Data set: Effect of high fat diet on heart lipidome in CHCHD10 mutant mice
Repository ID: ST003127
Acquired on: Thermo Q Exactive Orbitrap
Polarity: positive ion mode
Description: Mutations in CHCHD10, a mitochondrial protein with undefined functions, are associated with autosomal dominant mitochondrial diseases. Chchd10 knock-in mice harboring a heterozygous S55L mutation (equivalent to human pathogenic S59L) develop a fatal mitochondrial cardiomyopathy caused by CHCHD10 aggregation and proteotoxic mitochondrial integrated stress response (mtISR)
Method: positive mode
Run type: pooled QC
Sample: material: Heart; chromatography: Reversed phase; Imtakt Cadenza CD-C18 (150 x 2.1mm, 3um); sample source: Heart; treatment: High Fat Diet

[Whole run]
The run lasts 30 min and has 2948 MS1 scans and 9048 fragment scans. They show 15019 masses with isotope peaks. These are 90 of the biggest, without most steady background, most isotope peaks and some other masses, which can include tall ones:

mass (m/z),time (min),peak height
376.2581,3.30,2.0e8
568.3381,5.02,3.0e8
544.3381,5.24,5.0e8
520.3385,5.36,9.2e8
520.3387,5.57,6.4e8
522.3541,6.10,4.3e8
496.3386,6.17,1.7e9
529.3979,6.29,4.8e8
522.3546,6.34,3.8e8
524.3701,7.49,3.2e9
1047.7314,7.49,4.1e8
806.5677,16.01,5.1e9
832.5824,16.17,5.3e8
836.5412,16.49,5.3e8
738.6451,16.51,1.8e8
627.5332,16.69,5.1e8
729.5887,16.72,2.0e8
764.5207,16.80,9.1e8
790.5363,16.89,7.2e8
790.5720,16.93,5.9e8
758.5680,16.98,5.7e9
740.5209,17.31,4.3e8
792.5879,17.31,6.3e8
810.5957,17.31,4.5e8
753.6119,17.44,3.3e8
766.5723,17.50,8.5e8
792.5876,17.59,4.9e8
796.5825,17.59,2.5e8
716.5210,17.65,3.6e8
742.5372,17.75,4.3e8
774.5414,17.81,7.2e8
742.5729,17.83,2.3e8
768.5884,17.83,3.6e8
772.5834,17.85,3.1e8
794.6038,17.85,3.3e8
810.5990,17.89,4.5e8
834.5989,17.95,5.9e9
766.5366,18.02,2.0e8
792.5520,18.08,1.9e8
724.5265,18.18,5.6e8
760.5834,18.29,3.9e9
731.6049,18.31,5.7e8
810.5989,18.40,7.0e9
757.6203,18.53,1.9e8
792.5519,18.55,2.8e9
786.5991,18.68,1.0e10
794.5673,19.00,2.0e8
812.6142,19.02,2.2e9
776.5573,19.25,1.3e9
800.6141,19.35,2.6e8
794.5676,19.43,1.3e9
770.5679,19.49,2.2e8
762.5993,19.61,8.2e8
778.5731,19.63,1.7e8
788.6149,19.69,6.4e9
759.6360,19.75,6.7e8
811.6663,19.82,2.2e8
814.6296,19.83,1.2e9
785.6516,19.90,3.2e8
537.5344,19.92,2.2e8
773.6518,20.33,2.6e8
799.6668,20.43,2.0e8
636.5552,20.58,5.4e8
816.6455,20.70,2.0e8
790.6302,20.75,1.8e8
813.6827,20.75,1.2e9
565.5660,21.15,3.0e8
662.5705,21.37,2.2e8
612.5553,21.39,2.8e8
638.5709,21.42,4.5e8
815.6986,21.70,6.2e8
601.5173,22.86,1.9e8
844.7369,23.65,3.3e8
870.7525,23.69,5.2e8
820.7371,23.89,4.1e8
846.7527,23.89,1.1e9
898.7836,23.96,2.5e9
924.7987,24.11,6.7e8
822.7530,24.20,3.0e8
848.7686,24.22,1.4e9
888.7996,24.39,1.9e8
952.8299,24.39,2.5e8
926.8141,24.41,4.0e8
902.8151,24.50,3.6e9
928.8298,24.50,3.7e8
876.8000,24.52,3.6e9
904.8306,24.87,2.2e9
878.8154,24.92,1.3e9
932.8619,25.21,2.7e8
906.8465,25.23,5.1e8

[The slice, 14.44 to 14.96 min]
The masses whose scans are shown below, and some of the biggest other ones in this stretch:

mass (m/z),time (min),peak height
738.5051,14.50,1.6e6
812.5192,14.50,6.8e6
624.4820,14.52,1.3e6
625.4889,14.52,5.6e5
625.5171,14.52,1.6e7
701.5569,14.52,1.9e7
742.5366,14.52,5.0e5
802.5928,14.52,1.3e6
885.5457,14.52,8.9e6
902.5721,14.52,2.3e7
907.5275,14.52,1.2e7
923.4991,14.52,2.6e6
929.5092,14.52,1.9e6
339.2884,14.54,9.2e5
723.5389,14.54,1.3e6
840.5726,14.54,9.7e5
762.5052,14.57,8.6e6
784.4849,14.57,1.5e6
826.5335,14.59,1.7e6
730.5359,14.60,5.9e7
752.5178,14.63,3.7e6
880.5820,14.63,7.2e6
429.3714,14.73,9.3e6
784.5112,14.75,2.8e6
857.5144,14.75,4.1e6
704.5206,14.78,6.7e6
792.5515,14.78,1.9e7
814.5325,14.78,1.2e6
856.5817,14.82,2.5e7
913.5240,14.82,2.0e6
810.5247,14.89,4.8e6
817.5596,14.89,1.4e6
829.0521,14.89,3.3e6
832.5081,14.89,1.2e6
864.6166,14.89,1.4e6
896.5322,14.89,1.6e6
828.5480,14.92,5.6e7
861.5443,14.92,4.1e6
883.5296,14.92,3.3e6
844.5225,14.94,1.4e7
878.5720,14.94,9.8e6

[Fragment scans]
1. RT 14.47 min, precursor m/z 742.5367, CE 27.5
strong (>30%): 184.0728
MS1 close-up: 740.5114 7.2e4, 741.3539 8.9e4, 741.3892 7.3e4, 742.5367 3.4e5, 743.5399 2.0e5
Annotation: Ion formula C41H77NO8P+; adduct and structure open. Likely class: Glycerophospholipids.

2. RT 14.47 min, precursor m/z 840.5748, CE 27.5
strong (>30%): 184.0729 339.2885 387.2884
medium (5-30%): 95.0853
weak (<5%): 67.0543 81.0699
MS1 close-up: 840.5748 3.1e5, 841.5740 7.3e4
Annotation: [M+H]+ of PS 40:4, C46H82NO10P.
Peak assignments:
67.0543 = C5H7+
81.0699 = C6H9+
95.0853 = C7H11+
339.2885 = C21H39O3+
387.2884 = C25H39O3+

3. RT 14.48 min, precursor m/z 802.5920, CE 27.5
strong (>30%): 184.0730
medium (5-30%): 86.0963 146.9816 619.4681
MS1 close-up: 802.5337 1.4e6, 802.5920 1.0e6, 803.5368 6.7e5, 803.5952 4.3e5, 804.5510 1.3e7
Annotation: Probably PC 36:2;O, C44H84NO9P, as [M+H]+. The spectrum may be mixed.
Peak assignments:
86.0963 = C5H12N+
619.4681 = C34H68O7P+

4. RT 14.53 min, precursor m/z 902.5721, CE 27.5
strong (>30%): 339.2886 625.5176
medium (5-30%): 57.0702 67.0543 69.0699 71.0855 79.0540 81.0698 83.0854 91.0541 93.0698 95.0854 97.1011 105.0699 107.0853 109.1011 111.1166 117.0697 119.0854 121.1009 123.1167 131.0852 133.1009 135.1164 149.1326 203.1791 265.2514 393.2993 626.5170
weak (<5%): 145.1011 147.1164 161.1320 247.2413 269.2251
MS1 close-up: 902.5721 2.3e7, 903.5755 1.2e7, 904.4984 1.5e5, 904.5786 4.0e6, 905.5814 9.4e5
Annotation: Lipid: PI 38:5 (C47H81O13P, [M+NH4]+).
Peak assignments:
57.0702 = C4H9+
67.0543 = C5H7+
69.0699 = C5H9+
71.0855 = C5H11+
79.0540 = C6H7+
81.0698 = C6H9+
83.0854 = C6H11+
91.0541 = C7H7+
93.0698 = C7H9+
95.0854 = C7H11+
97.1011 = C7H13+
105.0699 = C8H9+
107.0853 = C8H11+
109.1011 = C8H13+
111.1166 = C8H15+
117.0697 = C9H9+
119.0854 = C9H11+
121.1009 = C9H13+
123.1167 = C9H15+
131.0852 = C10H11+
133.1009 = C10H13+
135.1164 = C10H15+
145.1011 = C11H13+
147.1164 = C11H15+
149.1326 = C11H17+
161.1320 = C12H17+
203.1791 = C15H23+
247.2413 = C18H31+
265.2514 = C18H33O+
269.2251 = C20H29+
339.2886 = C21H39O3+
393.2993 = C24H41O4+

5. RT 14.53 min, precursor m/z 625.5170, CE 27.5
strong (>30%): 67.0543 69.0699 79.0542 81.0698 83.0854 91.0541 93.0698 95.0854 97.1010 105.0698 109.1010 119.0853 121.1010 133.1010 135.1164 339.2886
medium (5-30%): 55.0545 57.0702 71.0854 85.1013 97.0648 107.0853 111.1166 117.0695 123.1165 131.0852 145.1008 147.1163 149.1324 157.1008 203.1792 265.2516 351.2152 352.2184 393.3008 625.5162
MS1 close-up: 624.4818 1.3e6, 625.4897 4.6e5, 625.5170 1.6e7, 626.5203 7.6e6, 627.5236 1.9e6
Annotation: Appears at about the same time as scan 4, whose fragments include this mass, so it may be a piece broken off in the ion source. From this scan alone: Ion formula C41H69O4+; adduct and structure open. Likely class: Glycerolipids.
Peak assignments:
55.0545 = C4H7+
57.0702 = C4H9+
67.0543 = C5H7+
69.0699 = C5H9+
71.0854 = C5H11+
79.0542 = C6H7+
81.0698 = C6H9+
83.0854 = C6H11+
85.1013 = C6H13+
91.0541 = C7H7+
93.0698 = C7H9+
95.0854 = C7H11+
97.0648 = C6H9O+
97.1010 = C7H13+
105.0698 = C8H9+
107.0853 = C8H11+
109.1010 = C8H13+
111.1166 = C8H15+
117.0695 = C9H9+
119.0853 = C9H11+
121.1010 = C9H13+
123.1165 = C9H15+
131.0852 = C10H11+
133.1010 = C10H13+
135.1164 = C10H15+
145.1008 = C11H13+
147.1163 = C11H15+
149.1324 = C11H17+
157.1008 = C12H13+
203.1792 = C15H23+
265.2516 = C18H33O+
339.2886 = C21H39O3+
393.3008 = C24H41O4+
625.5162 = C41H69O4+ (precursor)

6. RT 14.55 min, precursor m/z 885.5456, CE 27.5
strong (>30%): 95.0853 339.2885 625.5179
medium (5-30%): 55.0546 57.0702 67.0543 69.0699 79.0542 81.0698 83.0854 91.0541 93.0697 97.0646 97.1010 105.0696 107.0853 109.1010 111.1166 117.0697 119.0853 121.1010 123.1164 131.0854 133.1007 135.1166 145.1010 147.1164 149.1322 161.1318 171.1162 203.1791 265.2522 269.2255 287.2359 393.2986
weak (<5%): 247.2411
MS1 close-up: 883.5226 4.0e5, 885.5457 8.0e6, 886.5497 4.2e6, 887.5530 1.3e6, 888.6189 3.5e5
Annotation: Elutes with scan 4, and together they fit one molecule, C47H81O13P, as [M+NH4]+ there and [M+H]+ here. So this ion is probably C47H82O13P+.
Peak assignments:
55.0546 = C4H7+
57.0702 = C4H9+
67.0543 = C5H7+
69.0699 = C5H9+
79.0542 = C6H7+
81.0698 = C6H9+
83.0854 = C6H11+
91.0541 = C7H7+
93.0697 = C7H9+
95.0853 = C7H11+
97.0646 = C6H9O+
97.1010 = C7H13+
105.0696 = C8H9+
107.0853 = C8H11+
109.1010 = C8H13+
111.1166 = C8H15+
117.0697 = C9H9+
119.0853 = C9H11+
121.1010 = C9H13+
123.1164 = C9H15+
131.0854 = C10H11+
133.1007 = C10H13+
135.1166 = C10H15+
145.1010 = C11H13+
147.1164 = C11H15+
149.1322 = C11H17+
161.1318 = C12H17+
171.1162 = C13H15+
203.1791 = C15H23+
247.2411 = C18H31+
265.2522 = C18H33O+
269.2255 = C20H29+
287.2359 = C20H31O+
339.2885 = C21H39O3+
393.2986 = C24H41O4+

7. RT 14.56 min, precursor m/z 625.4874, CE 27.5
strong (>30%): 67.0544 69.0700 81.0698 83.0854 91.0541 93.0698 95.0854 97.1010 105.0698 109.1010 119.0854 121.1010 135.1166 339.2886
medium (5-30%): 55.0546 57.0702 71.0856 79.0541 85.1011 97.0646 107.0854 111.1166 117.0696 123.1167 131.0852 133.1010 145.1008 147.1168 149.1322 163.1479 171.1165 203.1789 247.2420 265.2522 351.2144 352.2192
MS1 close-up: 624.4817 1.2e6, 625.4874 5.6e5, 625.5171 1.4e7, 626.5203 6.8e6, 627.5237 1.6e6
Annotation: Ion formula probably C36H66NO7+. The spectrum may be mixed.

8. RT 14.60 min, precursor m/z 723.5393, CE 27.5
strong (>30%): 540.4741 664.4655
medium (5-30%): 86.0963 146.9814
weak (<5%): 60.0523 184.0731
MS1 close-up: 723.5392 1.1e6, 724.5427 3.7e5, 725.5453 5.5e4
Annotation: [M+Na]+ of SM 34:2;O2, C39H77N2O6P.
Peak assignments:
86.0963 = C5H12N+
146.9814 = C2H5NaO4P+
540.4741 = C34H63NNaO2+
664.4655 = C36H68NNaO6P+ (loss of C3H9N)

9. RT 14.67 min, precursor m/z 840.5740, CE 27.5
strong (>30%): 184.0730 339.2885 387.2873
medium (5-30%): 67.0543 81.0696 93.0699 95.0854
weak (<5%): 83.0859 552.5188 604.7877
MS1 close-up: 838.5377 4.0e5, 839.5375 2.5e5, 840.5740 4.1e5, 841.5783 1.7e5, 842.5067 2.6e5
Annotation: [M+H]+ of PS 40:4, C46H82NO10P.
Peak assignments:
67.0543 = C5H7+
81.0696 = C6H9+
83.0859 = C6H11+
93.0699 = C7H9+
95.0854 = C7H11+
339.2885 = C21H39O3+

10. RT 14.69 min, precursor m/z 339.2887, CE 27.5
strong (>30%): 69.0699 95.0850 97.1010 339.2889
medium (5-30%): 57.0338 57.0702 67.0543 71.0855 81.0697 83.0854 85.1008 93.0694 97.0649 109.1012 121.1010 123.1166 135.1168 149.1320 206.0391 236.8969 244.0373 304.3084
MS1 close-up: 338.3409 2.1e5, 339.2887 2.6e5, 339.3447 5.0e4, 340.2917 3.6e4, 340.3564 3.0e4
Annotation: Ion formula C21H39O3+; adduct and structure open. Likely class: Glycerolipids. May be an in-source fragment.
Peak assignments:
57.0338 = C3H5O+
57.0702 = C4H9+
67.0543 = C5H7+
69.0699 = C5H9+
71.0855 = C5H11+
81.0697 = C6H9+
83.0854 = C6H11+
85.1008 = C6H13+
93.0694 = C7H9+
95.0850 = C7H11+
97.0649 = C6H9O+
97.1010 = C7H13+
109.1012 = C8H13+
121.1010 = C9H13+
123.1166 = C9H15+
135.1168 = C10H15+
149.1320 = C11H17+
339.2889 = C21H39O3+ (precursor)

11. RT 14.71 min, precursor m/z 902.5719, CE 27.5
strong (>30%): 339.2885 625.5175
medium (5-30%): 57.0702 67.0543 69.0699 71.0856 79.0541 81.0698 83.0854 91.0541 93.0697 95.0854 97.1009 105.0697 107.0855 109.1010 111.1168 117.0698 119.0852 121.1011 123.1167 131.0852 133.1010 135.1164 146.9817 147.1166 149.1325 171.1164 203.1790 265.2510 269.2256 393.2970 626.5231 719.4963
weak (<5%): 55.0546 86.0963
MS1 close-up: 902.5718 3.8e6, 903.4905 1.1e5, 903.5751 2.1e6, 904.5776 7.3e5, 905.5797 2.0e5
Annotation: Ion C47H85NO13P+, likely [M+NH4]+ of C47H81O13P; structure open. Likely class: Glycerophospholipids.
Peak assignments:
55.0546 = C4H7+
57.0702 = C4H9+
67.0543 = C5H7+
69.0699 = C5H9+
71.0856 = C5H11+
79.0541 = C6H7+
81.0698 = C6H9+
83.0854 = C6H11+
91.0541 = C7H7+
93.0697 = C7H9+
95.0854 = C7H11+
97.1009 = C7H13+
105.0697 = C8H9+
107.0855 = C8H11+
109.1010 = C8H13+
111.1168 = C8H15+
117.0698 = C9H9+
119.0852 = C9H11+
121.1011 = C9H13+
123.1167 = C9H15+
131.0852 = C10H11+
133.1010 = C10H13+
135.1164 = C10H15+
147.1166 = C11H15+
149.1325 = C11H17+
171.1164 = C13H15+
203.1790 = C15H23+
269.2256 = C20H29+
339.2885 = C21H39O3+

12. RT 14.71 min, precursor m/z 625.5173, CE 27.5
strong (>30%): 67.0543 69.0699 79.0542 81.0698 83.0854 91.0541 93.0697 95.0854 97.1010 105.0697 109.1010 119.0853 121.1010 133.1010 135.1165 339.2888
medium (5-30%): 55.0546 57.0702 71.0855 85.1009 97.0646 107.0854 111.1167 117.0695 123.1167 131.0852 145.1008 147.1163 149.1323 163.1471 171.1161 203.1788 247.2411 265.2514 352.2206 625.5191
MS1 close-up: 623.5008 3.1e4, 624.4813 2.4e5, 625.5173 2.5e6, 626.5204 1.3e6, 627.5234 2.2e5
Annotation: Appears at about the same time as scan 4, which has this ion among its fragments, so it may be a piece broken off in the ion source. From this scan alone: Ion formula C41H69O4+; adduct and structure open. Likely class: Glycerolipids.
Peak assignments:
55.0546 = C4H7+
57.0702 = C4H9+
67.0543 = C5H7+
69.0699 = C5H9+
71.0855 = C5H11+
79.0542 = C6H7+
81.0698 = C6H9+
83.0854 = C6H11+
85.1009 = C6H13+
91.0541 = C7H7+
93.0697 = C7H9+
95.0854 = C7H11+
97.0646 = C6H9O+
97.1010 = C7H13+
105.0697 = C8H9+
107.0854 = C8H11+
109.1010 = C8H13+
111.1167 = C8H15+
117.0695 = C9H9+
119.0853 = C9H11+
121.1010 = C9H13+
123.1167 = C9H15+
131.0852 = C10H11+
133.1010 = C10H13+
135.1165 = C10H15+
145.1008 = C11H13+
147.1163 = C11H15+
149.1323 = C11H17+
163.1471 = C12H19+
171.1161 = C13H15+
203.1788 = C15H23+
247.2411 = C18H31+
265.2514 = C18H33O+
339.2888 = C21H39O3+
625.5191 = C41H69O4+ (precursor)

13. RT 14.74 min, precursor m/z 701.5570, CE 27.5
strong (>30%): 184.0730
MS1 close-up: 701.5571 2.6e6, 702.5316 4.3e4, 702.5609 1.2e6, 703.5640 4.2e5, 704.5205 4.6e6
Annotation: Elutes with scan 8, and the two masses fit one molecule, C39H77N2O6P, as [M+Na]+ there and [M+H]+ here. The ion is then C39H78N2O6P+.

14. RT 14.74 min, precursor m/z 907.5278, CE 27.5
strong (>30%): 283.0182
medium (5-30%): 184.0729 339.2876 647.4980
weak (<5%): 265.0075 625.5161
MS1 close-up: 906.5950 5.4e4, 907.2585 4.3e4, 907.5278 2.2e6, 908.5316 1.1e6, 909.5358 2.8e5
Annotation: This mass peaks at the same time as that of scan 4, and the two masses fit one molecule, C47H81O13P, as [M+NH4]+ there and [M+Na]+ here. So this ion is probably C47H81NaO13P+.
Peak assignments:
265.0075 = C6H11NaO8P+
283.0182 = C6H13NaO9P+

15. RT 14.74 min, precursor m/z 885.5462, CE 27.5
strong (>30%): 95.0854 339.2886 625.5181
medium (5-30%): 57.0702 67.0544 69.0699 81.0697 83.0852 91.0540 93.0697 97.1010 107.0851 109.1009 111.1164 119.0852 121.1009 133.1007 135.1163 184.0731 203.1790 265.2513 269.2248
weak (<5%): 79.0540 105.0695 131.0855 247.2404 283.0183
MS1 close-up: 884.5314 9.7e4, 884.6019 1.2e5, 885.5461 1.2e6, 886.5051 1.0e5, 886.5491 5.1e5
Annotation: This mass peaks at the same time as that of scan 4, and the two masses fit one molecule, C47H81O13P, as [M+NH4]+ there and [M+H]+ here. That would make the ion C47H82O13P+.
Peak assignments:
57.0702 = C4H9+
67.0544 = C5H7+
69.0699 = C5H9+
79.0540 = C6H7+
81.0697 = C6H9+
83.0852 = C6H11+
91.0540 = C7H7+
93.0697 = C7H9+
95.0854 = C7H11+
97.1010 = C7H13+
105.0695 = C8H9+
107.0851 = C8H11+
109.1009 = C8H13+
111.1164 = C8H15+
119.0852 = C9H11+
121.1009 = C9H13+
131.0855 = C10H11+
133.1007 = C10H13+
135.1163 = C10H15+
203.1790 = C15H23+
265.2513 = C18H33O+
339.2886 = C21H39O3+

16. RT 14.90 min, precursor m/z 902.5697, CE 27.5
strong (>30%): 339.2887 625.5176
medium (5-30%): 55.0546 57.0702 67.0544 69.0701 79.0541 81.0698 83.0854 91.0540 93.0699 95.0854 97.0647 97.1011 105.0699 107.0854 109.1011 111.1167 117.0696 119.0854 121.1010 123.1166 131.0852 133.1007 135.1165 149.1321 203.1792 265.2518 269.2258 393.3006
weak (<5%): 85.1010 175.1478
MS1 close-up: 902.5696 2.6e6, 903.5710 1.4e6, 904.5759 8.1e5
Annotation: Ion C47H85NO13P+, likely [M+NH4]+ of C47H81O13P; structure open. Likely class: Glycerophospholipids.
Peak assignments:
55.0546 = C4H7+
57.0702 = C4H9+
67.0544 = C5H7+
69.0701 = C5H9+
79.0541 = C6H7+
81.0698 = C6H9+
83.0854 = C6H11+
85.1010 = C6H13+
91.0540 = C7H7+
93.0699 = C7H9+
95.0854 = C7H11+
97.0647 = C6H9O+
97.1011 = C7H13+
105.0699 = C8H9+
107.0854 = C8H11+
109.1011 = C8H13+
111.1167 = C8H15+
117.0696 = C9H9+
119.0854 = C9H11+
121.1010 = C9H13+
123.1166 = C9H15+
131.0852 = C10H11+
133.1007 = C10H13+
135.1165 = C10H15+
149.1321 = C11H17+
175.1478 = C13H19+
203.1792 = C15H23+
265.2518 = C18H33O+
269.2258 = C20H29+
339.2887 = C21H39O3+
393.3006 = C24H41O4+

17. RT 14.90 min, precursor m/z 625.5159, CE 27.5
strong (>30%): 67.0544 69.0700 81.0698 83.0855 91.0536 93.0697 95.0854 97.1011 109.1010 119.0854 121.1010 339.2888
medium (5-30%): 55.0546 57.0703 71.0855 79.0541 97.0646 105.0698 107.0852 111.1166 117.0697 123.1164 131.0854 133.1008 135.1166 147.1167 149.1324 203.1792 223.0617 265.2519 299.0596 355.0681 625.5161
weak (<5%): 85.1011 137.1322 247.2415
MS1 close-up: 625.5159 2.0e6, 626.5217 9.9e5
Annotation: This mass peaks at the same time as that of scan 4, which has this ion among its fragments, so it may be a piece formed before the scan. Going by this scan only: Ion C41H69O4+, likely [M+H-H2O]+ of C41H70O5; structure open. Likely class: Glycerolipids.
Peak assignments:
55.0546 = C4H7+
57.0703 = C4H9+
67.0544 = C5H7+
69.0700 = C5H9+
71.0855 = C5H11+
79.0541 = C6H7+
81.0698 = C6H9+
83.0855 = C6H11+
85.1011 = C6H13+
91.0536 = C7H7+
93.0697 = C7H9+
95.0854 = C7H11+
97.0646 = C6H9O+
97.1011 = C7H13+
105.0698 = C8H9+
107.0852 = C8H11+
109.1010 = C8H13+
111.1166 = C8H15+
117.0697 = C9H9+
119.0854 = C9H11+
121.1010 = C9H13+
123.1164 = C9H15+
131.0854 = C10H11+
133.1008 = C10H13+
135.1166 = C10H15+
137.1322 = C10H17+
147.1167 = C11H15+
149.1324 = C11H17+
203.1792 = C15H23+
247.2415 = C18H31+
265.2519 = C18H33O+
339.2888 = C21H39O3+
625.5161 = C41H69O4+ (precursor)

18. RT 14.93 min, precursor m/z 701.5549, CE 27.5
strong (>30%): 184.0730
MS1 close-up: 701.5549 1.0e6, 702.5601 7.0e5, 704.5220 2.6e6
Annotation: This mass peaks at the same time as that of scan 8, and together they fit one molecule, C39H77N2O6P, as [M+Na]+ there and [M+H]+ here. [M+H]+ of SM 34:2;O2, C39H77N2O6P.

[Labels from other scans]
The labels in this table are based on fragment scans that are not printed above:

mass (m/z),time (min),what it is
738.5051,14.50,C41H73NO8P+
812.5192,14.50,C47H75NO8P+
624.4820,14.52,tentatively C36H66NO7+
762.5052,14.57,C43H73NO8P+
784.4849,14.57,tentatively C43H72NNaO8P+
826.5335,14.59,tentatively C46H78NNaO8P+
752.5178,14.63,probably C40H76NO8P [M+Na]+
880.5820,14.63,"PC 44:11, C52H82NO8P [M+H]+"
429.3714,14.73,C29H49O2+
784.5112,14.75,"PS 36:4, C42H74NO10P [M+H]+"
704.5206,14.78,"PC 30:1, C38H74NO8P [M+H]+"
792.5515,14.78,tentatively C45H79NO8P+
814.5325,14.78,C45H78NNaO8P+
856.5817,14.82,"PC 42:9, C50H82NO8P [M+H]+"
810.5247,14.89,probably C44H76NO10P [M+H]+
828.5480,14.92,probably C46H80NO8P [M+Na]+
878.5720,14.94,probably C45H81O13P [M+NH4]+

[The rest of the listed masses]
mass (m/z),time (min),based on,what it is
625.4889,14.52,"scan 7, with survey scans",probably an isotope peak of 624.4820
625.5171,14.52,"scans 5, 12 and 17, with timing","C41H69O4+, probably an in-source fragment of the molecule that gives 902.5721 (PI 38:5)"
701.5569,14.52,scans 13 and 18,"SM 34:2;O2, C39H77N2O6P [M+H]+"
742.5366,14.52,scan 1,C41H77NO8P+
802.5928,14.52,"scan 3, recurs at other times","likely PC 36:2;O, C44H84NO9P [M+H]+ (the spectrum may be mixed) (perhaps background, or a peak's tail)"
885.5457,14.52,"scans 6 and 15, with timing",probably [M+H]+ of the molecule that gives 902.5721 (PI 38:5)
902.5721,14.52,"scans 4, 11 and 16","PI 38:5, C47H81O13P [M+NH4]+"
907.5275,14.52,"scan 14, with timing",probably [M+Na]+ of the molecule that gives 902.5721 (PI 38:5)
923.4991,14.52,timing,probably [M+K]+ of the molecule that gives 902.5721 (PI 38:5)
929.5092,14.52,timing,probably [M+2Na-H]+ of the molecule that gives 902.5721 (PI 38:5)
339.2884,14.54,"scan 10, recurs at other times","C21H39O3+ (perhaps background, or a peak's tail)"
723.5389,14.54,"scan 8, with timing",probably [M+Na]+ of the molecule that gives 701.5569 (SM 34:2;O2)
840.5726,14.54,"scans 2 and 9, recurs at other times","PS 40:4, C46H82NO10P [M+H]+ (perhaps background, or a peak's tail)"
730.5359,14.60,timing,probably [M+H]+ of the molecule that gives 752.5178 (C40H76NO8P)
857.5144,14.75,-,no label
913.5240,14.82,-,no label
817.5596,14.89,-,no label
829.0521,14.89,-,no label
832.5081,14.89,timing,probably [M+Na]+ of the molecule that gives 810.5247 (C44H76NO10P)
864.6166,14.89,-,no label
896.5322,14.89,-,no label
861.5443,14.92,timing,probably [M+H]+ of the molecule that gives 878.5720 (C45H81O13P)
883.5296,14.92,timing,probably [M+Na]+ of the molecule that gives 878.5720 (C45H81O13P)
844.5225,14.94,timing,probably [M+K]+ of the molecule that gives 828.5480 (C46H80NO8P)

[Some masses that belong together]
- At 14.52 min, 6 masses probably come from one molecule, PI 38:5 (C47H81O13P): 902.5721 [M+NH4]+, 885.5457 [M+H]+, 907.5275 [M+Na]+, 923.4991 [M+K]+, 929.5092 [M+2Na-H]+ and 625.5171 fragment.
- At 14.52 min, 2 masses probably come from one molecule, SM 34:2;O2 (C39H77N2O6P): 701.5569 [M+H]+ and 723.5389 [M+Na]+.
- At 14.63 min, 2 masses probably come from one molecule, C40H76NO8P: 752.5178 [M+Na]+ and 730.5359 [M+H]+.
- At 14.89 min, 2 masses probably come from one molecule, C44H76NO10P: 810.5247 [M+H]+ and 832.5081 [M+Na]+.
- At 14.92 min, 2 masses probably come from one molecule, C46H80NO8P: 828.5480 [M+Na]+ and 844.5225 [M+K]+.
- At 14.94 min, 3 masses probably come from one molecule, C45H81O13P: 878.5720 [M+NH4]+, 861.5443 [M+H]+ and 883.5296 [M+Na]+.